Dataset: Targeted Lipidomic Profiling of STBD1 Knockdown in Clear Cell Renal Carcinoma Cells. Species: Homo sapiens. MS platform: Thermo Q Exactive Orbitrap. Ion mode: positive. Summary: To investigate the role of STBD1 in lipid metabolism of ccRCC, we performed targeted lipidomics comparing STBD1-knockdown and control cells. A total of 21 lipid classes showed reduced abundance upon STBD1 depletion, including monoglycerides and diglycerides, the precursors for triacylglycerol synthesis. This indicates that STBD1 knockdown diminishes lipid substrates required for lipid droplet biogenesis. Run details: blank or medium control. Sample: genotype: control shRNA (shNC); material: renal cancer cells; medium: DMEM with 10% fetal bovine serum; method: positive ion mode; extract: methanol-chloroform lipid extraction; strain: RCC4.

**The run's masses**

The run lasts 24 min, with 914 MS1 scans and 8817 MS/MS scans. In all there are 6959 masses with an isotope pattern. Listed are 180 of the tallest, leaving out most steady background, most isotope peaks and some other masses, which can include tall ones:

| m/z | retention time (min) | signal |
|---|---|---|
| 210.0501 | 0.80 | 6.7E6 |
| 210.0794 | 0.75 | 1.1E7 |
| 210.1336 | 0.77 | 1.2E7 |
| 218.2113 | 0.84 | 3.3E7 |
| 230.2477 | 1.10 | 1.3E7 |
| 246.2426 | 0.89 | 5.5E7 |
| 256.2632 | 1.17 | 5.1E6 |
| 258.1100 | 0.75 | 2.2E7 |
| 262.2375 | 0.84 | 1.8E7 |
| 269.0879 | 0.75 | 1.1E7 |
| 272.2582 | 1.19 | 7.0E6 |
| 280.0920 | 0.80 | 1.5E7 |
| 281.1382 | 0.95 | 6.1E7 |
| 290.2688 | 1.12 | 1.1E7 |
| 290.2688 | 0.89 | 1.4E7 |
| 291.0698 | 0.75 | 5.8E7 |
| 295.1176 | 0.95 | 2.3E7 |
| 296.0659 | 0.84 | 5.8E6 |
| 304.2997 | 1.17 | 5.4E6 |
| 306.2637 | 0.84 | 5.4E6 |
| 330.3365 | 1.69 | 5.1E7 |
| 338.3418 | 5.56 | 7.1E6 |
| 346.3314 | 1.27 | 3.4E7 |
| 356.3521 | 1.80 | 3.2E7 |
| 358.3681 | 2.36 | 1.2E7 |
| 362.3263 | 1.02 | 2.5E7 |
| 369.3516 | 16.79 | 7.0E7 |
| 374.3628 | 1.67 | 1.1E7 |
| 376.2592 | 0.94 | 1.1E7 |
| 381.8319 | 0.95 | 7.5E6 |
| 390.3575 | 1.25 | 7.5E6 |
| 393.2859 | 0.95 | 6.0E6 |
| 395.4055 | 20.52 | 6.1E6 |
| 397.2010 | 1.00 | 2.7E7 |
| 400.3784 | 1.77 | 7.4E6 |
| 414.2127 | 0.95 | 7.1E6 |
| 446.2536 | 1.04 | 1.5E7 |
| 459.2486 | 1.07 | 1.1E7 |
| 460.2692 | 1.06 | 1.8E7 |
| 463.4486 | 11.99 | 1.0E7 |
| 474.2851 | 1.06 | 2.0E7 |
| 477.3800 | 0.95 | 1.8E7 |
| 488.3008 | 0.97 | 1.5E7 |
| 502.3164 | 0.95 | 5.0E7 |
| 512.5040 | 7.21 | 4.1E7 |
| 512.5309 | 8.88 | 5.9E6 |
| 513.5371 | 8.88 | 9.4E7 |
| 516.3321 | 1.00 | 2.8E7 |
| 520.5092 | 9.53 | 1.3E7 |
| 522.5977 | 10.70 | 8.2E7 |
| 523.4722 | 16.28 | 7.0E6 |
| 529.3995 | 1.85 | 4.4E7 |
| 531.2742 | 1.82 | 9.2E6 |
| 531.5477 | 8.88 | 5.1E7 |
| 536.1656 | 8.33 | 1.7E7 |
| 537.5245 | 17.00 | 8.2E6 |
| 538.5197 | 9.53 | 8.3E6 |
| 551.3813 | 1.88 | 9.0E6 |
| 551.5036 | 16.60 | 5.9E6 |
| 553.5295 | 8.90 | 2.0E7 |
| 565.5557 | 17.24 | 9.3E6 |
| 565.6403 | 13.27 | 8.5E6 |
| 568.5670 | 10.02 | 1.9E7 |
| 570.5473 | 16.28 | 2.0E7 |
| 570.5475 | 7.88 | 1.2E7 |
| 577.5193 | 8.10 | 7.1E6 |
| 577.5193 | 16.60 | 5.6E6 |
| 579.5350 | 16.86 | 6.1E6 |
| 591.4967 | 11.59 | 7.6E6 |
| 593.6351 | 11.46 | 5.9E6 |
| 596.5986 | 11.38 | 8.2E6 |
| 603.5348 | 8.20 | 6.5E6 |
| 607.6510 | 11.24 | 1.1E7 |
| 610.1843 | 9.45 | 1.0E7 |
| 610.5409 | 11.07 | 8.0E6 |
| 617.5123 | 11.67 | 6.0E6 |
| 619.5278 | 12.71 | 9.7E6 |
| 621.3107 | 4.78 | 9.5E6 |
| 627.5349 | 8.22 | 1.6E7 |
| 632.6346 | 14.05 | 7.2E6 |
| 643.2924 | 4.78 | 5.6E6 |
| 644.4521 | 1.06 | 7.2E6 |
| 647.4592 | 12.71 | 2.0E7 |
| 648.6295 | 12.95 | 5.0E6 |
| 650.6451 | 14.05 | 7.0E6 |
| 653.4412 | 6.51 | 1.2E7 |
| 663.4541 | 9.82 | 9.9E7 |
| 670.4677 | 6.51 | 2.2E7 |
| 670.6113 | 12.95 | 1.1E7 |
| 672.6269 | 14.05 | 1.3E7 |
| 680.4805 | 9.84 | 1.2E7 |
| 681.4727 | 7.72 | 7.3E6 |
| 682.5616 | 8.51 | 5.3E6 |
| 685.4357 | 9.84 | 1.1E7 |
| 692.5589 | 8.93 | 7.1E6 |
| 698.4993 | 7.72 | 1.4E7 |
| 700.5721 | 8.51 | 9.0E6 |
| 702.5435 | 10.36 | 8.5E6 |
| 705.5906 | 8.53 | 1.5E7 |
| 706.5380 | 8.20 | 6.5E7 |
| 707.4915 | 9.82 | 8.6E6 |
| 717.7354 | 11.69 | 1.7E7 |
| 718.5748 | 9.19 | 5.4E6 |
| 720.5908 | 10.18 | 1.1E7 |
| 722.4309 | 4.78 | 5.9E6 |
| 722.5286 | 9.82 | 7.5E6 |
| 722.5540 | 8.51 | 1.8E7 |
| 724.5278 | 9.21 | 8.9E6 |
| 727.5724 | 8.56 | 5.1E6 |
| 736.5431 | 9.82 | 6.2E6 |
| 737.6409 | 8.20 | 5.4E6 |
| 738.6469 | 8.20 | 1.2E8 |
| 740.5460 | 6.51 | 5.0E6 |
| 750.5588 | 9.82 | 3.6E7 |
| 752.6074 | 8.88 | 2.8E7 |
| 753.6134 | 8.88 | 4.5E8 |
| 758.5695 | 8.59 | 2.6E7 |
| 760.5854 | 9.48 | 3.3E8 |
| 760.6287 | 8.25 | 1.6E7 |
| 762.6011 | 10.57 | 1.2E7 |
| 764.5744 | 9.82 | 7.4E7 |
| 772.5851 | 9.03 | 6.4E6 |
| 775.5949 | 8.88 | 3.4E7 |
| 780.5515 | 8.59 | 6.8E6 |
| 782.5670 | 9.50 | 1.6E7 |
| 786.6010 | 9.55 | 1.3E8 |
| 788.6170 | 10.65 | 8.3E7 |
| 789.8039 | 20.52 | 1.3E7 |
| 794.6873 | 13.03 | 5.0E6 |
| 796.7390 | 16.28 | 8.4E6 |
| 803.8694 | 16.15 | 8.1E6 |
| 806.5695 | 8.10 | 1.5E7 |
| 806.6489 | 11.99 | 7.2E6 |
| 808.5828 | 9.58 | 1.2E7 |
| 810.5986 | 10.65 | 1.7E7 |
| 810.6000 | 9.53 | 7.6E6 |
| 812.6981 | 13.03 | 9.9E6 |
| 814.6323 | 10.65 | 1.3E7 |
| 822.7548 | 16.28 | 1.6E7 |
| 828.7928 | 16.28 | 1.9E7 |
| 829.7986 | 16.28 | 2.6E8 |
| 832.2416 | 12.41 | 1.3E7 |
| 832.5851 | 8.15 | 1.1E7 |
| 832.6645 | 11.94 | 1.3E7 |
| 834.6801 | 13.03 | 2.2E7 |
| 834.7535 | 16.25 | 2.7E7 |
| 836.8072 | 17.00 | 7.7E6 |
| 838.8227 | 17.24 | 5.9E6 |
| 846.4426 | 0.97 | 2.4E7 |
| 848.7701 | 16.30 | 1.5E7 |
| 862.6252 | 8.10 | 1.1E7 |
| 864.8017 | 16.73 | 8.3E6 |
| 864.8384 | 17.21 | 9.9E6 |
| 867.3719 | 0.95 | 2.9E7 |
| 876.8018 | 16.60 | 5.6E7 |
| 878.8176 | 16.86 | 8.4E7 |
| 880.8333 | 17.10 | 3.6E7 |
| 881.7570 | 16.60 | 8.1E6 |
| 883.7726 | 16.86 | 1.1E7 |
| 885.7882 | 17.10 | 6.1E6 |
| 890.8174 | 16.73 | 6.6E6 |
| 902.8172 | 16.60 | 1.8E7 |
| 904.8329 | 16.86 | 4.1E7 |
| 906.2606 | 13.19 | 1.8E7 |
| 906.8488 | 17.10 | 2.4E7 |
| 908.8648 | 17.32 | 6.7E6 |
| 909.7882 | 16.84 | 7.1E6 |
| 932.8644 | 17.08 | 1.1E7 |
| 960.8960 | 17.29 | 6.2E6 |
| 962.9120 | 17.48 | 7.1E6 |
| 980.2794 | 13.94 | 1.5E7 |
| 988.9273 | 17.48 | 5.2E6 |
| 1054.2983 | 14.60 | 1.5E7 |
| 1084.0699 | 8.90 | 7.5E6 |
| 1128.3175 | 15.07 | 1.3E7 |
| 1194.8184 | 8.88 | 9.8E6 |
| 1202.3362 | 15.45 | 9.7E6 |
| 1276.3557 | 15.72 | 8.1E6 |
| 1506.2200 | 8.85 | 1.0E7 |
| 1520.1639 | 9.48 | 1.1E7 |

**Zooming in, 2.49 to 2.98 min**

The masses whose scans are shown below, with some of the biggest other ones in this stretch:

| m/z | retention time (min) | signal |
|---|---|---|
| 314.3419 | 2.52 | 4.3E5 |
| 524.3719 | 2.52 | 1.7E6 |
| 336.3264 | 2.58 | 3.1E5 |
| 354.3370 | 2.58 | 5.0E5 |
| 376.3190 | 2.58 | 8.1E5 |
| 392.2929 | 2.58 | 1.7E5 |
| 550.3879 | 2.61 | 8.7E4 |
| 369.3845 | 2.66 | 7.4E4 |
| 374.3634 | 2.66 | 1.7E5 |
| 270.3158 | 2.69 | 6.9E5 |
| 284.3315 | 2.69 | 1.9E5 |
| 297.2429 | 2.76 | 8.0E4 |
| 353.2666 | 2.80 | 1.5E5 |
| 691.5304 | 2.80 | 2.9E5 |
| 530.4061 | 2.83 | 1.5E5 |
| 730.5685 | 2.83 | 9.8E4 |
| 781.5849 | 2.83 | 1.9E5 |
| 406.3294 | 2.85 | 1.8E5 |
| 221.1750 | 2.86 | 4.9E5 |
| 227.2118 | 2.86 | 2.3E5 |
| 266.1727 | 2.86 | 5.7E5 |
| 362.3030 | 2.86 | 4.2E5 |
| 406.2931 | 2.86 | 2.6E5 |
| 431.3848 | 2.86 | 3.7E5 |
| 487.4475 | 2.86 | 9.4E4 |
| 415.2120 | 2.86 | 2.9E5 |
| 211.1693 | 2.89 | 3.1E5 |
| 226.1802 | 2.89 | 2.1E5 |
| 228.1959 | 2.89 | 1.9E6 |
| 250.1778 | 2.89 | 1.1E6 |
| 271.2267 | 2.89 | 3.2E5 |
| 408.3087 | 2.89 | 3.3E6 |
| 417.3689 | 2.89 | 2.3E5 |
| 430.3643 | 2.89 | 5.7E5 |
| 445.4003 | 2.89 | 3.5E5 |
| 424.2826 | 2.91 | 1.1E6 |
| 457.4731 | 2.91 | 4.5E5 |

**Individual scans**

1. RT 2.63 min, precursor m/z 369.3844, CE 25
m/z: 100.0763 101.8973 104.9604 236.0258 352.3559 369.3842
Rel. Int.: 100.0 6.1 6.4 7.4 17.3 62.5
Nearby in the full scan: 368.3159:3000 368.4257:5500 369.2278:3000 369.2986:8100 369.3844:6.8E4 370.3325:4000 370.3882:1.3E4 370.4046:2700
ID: Tentative composition C23H49N2O+.
Peak formulas, by exact mass: 100.0763 C5H10NO+; 369.3842 C23H49N2O+ precursor
Structure candidates for C23H48N2O [M+H]+, most likely first: 0.12 N-[2-[heptadecyl(methyl)amino]ethyl]-N-methylacetamide, CCCCCCCCCCCCCCCCCN(C)CCN(C)C(C)=O; 0.04 4-amino-N-octadecylpentanamide, CCCCCCCCCCCCCCCCCCNC(=O)CCC(C)N; 0.84 something else

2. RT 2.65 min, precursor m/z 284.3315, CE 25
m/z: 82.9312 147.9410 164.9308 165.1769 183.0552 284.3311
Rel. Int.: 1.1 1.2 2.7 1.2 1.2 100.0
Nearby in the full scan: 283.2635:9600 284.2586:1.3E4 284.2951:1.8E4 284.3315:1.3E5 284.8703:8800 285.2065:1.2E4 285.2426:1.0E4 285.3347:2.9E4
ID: Tentative composition C19H42N+.

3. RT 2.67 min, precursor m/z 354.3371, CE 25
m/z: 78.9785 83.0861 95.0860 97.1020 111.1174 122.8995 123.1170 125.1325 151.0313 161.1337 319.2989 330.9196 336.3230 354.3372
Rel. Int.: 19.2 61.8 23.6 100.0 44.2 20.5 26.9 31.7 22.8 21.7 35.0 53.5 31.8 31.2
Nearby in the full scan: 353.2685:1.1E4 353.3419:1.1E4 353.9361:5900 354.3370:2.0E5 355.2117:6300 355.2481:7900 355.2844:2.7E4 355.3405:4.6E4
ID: Composition C22H44NO2+; not identified further.
Peak formulas, by exact mass: 83.0861 C6H11+; 95.0860 C7H11+; 97.1020 C7H13+; 111.1174 C8H15+; 123.1170 C9H15+; 125.1325 C9H17+; 161.1337 C12H17+; 354.3372 C22H44NO2+ precursor
Structure candidates for C22H40O2 [M+NH4]+, most likely first: 0.13 [(E)-nonadec-8-enyl] prop-2-enoate, C=CC(=O)OCCCCCCCC=CCCCCCCCCCC; 0.87 something else

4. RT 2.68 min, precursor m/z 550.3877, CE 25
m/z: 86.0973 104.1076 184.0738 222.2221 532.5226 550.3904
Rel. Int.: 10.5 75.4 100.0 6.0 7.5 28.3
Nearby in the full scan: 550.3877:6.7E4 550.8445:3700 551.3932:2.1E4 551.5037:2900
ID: Lipid: LPC 20:1 (C28H56NO7P, [M+H]+). The chain is known only by its carbons and double bonds.
Peak formulas, by exact mass: 86.0973 C5H12N+; 104.1076 C5H14NO+; 184.0738 C5H15NO4P+; 222.2221 C15H28N+; 550.3904 C28H57NO7P+ precursor

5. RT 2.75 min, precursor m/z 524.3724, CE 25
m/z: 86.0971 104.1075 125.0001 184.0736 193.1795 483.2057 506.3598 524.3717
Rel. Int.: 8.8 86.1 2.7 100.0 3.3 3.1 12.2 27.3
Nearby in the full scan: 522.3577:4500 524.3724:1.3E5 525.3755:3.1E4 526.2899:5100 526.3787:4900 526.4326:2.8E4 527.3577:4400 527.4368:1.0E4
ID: Level 3: LPC 18:0 | C26H54NO7P | [M+H]+.
Peak formulas, by exact mass: 86.0971 C5H12N+; 104.1075 C5H14NO+; 184.0736 C5H15NO4P+; 524.3717 C26H55NO7P+ precursor

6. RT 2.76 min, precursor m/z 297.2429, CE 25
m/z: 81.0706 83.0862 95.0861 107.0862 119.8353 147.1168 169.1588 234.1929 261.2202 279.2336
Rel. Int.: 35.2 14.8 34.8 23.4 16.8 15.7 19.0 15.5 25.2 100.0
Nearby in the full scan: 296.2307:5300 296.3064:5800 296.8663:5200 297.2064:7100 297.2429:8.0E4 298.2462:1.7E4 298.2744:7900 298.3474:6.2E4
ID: Composition C18H33O3+; not identified further.
Peak formulas, by exact mass: 81.0706 C6H9+; 83.0862 C6H11+; 95.0861 C7H11+; 107.0862 C8H11+; 147.1168 C11H15+; 169.1588 C11H21O+; 279.2336 C18H31O2+

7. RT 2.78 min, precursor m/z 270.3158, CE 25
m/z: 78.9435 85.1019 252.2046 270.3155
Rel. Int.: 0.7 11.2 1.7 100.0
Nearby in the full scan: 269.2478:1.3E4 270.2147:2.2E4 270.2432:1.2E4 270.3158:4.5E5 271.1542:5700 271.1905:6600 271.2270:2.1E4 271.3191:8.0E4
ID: Composition C18H40N+; not identified further.
Peak formulas, by exact mass: 85.1019 C6H13+; 270.3155 C18H40N+ precursor
Structure candidates for C18H39N [M+H]+, most likely first: 0.14 Octadecylamine, CCCCCCCCCCCCCCCCCCN; 0.08 N,N-dimethylhexadecan-1-amine, CCCCCCCCCCCCCCCCN(C)C; 0.78 something else

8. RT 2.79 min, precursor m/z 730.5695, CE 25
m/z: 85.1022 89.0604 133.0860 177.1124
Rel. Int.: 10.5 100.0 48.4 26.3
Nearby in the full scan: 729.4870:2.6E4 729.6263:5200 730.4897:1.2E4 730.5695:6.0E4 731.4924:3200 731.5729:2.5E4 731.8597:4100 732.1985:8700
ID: Tentatively CCCCCCCCCCCCCCCOCCOCCOCCOCCOCCOCCOCCOCCOCCOCCOCCO or a related isomer (C37H76O12, [M+NH4]+).
Peak formulas, by exact mass: 85.1022 C6H13+; 89.0604 C4H9O2+; 133.0860 C6H13O3+; 177.1124 C8H17O4+

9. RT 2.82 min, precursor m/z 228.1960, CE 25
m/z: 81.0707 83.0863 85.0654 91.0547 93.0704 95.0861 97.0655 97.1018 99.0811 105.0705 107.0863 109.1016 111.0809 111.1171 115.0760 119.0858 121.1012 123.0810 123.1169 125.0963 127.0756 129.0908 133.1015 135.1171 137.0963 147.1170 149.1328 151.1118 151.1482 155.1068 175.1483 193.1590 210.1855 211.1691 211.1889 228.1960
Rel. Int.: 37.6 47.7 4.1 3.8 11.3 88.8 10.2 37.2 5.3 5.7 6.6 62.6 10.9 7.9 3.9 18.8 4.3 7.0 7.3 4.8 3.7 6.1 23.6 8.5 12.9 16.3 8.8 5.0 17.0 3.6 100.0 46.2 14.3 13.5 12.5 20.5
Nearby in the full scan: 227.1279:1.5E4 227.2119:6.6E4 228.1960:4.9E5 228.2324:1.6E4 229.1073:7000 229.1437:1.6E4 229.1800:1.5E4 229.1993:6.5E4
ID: Composition C13H26NO2+; not identified further.
Peak formulas, by exact mass: 81.0707 C6H9+; 83.0863 C6H11+; 85.0654 C5H9O+; 93.0704 C7H9+; 95.0861 C7H11+; 97.0655 C6H9O+; 97.1018 C7H13+; 99.0811 C6H11O+; 105.0705 C8H9+; 107.0863 C8H11+; 109.1016 C8H13+; 111.0809 C7H11O+; 111.1171 C8H15+; 119.0858 C9H11+; 121.1012 C9H13+; 123.0810 C8H11O+; 123.1169 C9H15+; 125.0963 C8H13O+; 129.0908 C7H13O2+; 133.1015 C10H13+; 135.1171 C10H15+; 147.1170 C11H15+; 149.1328 C11H17+; 151.1118 C10H15O+; 151.1482 C11H19+; 175.1483 C13H19+; 193.1590 C13H21O+; 210.1855 C13H24NO+; 228.1960 C13H26NO2+ precursor

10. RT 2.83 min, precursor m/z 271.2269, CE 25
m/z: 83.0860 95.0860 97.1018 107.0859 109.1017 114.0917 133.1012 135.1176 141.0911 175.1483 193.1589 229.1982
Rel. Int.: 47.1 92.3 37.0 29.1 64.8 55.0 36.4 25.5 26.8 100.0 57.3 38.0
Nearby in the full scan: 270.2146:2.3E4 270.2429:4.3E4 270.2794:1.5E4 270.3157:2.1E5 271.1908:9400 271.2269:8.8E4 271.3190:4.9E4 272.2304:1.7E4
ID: C16H31O3+; most likely C16H30O3 as [M+H]+. No structure assigned.
Peak formulas, by exact mass: 83.0860 C6H11+; 95.0860 C7H11+; 97.1018 C7H13+; 107.0859 C8H11+; 109.1017 C8H13+; 133.1012 C10H13+; 135.1176 C10H15+; 141.0911 C8H13O2+; 175.1483 C13H19+; 193.1589 C13H21O+

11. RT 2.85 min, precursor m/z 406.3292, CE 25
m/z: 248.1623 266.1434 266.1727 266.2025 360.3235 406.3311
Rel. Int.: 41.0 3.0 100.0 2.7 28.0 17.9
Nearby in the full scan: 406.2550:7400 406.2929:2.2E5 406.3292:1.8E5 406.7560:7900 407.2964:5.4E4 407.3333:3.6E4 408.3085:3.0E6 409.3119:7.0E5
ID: Tentative composition C23H45NNaO3+. A better scan would help confirm this. The spectrum may be mixed.

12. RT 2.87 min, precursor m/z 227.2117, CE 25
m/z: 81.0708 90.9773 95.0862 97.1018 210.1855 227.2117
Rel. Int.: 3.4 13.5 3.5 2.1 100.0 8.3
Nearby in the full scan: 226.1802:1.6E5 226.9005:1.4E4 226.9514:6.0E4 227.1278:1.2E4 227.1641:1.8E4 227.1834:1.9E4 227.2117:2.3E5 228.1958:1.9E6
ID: Tentative composition C13H27N2O+.
Peak formulas, by exact mass: 210.1855 C13H24NO+; 227.2117 C13H27N2O+ precursor

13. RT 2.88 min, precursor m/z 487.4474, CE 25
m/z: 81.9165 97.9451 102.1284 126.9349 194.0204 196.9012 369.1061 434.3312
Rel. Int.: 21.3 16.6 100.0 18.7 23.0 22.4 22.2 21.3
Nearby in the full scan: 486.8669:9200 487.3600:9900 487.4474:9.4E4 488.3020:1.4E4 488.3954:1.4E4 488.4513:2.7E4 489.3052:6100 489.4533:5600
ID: Small ions: 102.1284 C6H16N+. Tentative formulas, best first: C28H59N2O4+ 0.10.

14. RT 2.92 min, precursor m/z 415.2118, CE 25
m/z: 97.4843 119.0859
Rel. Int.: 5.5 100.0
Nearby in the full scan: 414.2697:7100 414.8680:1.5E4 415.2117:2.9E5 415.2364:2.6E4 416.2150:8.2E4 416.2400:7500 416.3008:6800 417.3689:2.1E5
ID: Tentative composition C24H31O6+.
Peak formulas, by exact mass: 119.0859 C9H11+

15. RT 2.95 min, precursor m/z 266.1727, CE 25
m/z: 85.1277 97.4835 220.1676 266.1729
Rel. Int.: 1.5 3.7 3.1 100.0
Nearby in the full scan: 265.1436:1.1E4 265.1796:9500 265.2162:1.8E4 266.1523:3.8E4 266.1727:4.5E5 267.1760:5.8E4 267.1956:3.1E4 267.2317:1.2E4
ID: Composition C13H25NNaO3+; not identified further. Another ion of the same compound would help confirm this.

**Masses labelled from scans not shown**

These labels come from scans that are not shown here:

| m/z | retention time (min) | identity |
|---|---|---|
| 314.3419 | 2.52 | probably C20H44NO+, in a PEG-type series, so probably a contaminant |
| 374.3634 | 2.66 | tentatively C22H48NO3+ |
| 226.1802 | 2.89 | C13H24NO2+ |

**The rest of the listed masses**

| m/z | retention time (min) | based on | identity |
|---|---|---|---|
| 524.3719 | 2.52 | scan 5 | LPC 18:0, C26H54NO7P [M+H]+ |
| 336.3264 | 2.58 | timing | probably [M+H-H2O]+ of the molecule that gives 354.3370 (C22H43NO2) |
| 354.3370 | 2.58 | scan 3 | C22H44NO2+, which with 376.3190, 392.2929 and 336.3264 fits [M+H]+ of C22H43NO2 |
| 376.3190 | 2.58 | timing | probably [M+Na]+ of the molecule that gives 354.3370 (C22H43NO2) |
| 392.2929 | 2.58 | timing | probably [M+K]+ of the molecule that gives 354.3370 (C22H43NO2) |
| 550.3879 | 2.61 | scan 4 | LPC 20:1, C28H56NO7P [M+H]+ |
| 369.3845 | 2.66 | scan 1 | tentatively C23H49N2O+ |
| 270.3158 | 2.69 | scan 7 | C18H40N+, in a PEG-type series, so probably a contaminant |
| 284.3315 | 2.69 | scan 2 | tentatively C19H42N+ |
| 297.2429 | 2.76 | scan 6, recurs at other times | C18H33O3+ (perhaps background, or a peak's tail) |
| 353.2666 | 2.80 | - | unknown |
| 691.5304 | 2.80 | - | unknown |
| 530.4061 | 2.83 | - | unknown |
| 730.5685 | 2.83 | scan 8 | tentatively CCCCCCCCCCCCCCCOCCOCCOCCOCCOCCOCCOCCOCCOCCOCCOCCO or an isomer, C37H76O12 [M+NH4]+, usually a lab contaminant |
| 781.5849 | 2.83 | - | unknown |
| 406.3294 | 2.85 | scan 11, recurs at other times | tentatively C23H45NNaO3+ (the spectrum may be mixed) (perhaps background, or a peak's tail) |
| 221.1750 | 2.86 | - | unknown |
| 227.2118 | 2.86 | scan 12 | tentatively C13H27N2O+ |
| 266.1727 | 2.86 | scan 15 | probably C13H25NNaO3+ |
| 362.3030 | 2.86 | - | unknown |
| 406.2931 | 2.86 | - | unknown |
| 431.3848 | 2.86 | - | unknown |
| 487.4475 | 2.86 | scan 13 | unknown |
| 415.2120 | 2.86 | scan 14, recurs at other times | tentatively C24H31O6+ (perhaps background, or a peak's tail) |
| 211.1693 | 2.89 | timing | probably [M+H-NH3]+ of the molecule that gives 228.1959 (C13H25NO2) |
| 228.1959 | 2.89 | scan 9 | C13H26NO2+, which with 250.1778 and 211.1693 fits [M+H]+ of C13H25NO2 |
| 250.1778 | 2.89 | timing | probably [M+Na]+ of the molecule that gives 228.1959 (C13H25NO2) |
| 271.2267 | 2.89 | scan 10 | probably C16H30O3 [M+H]+ |
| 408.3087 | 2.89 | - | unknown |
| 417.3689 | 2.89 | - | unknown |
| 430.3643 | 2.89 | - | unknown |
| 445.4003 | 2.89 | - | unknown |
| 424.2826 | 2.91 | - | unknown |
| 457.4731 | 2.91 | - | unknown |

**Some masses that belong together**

- At 2.58 min, 4 masses probably come from one molecule, C22H43NO2: 354.3370 [M+H]+, 376.3190 [M+Na]+, 392.2929 [M+K]+ and 336.3264 [M+H-H2O]+.
- At 2.89 min, 3 masses probably come from one molecule, C13H25NO2: 228.1959 [M+H]+, 250.1778 [M+Na]+ and 211.1693 [M+H-NH3]+.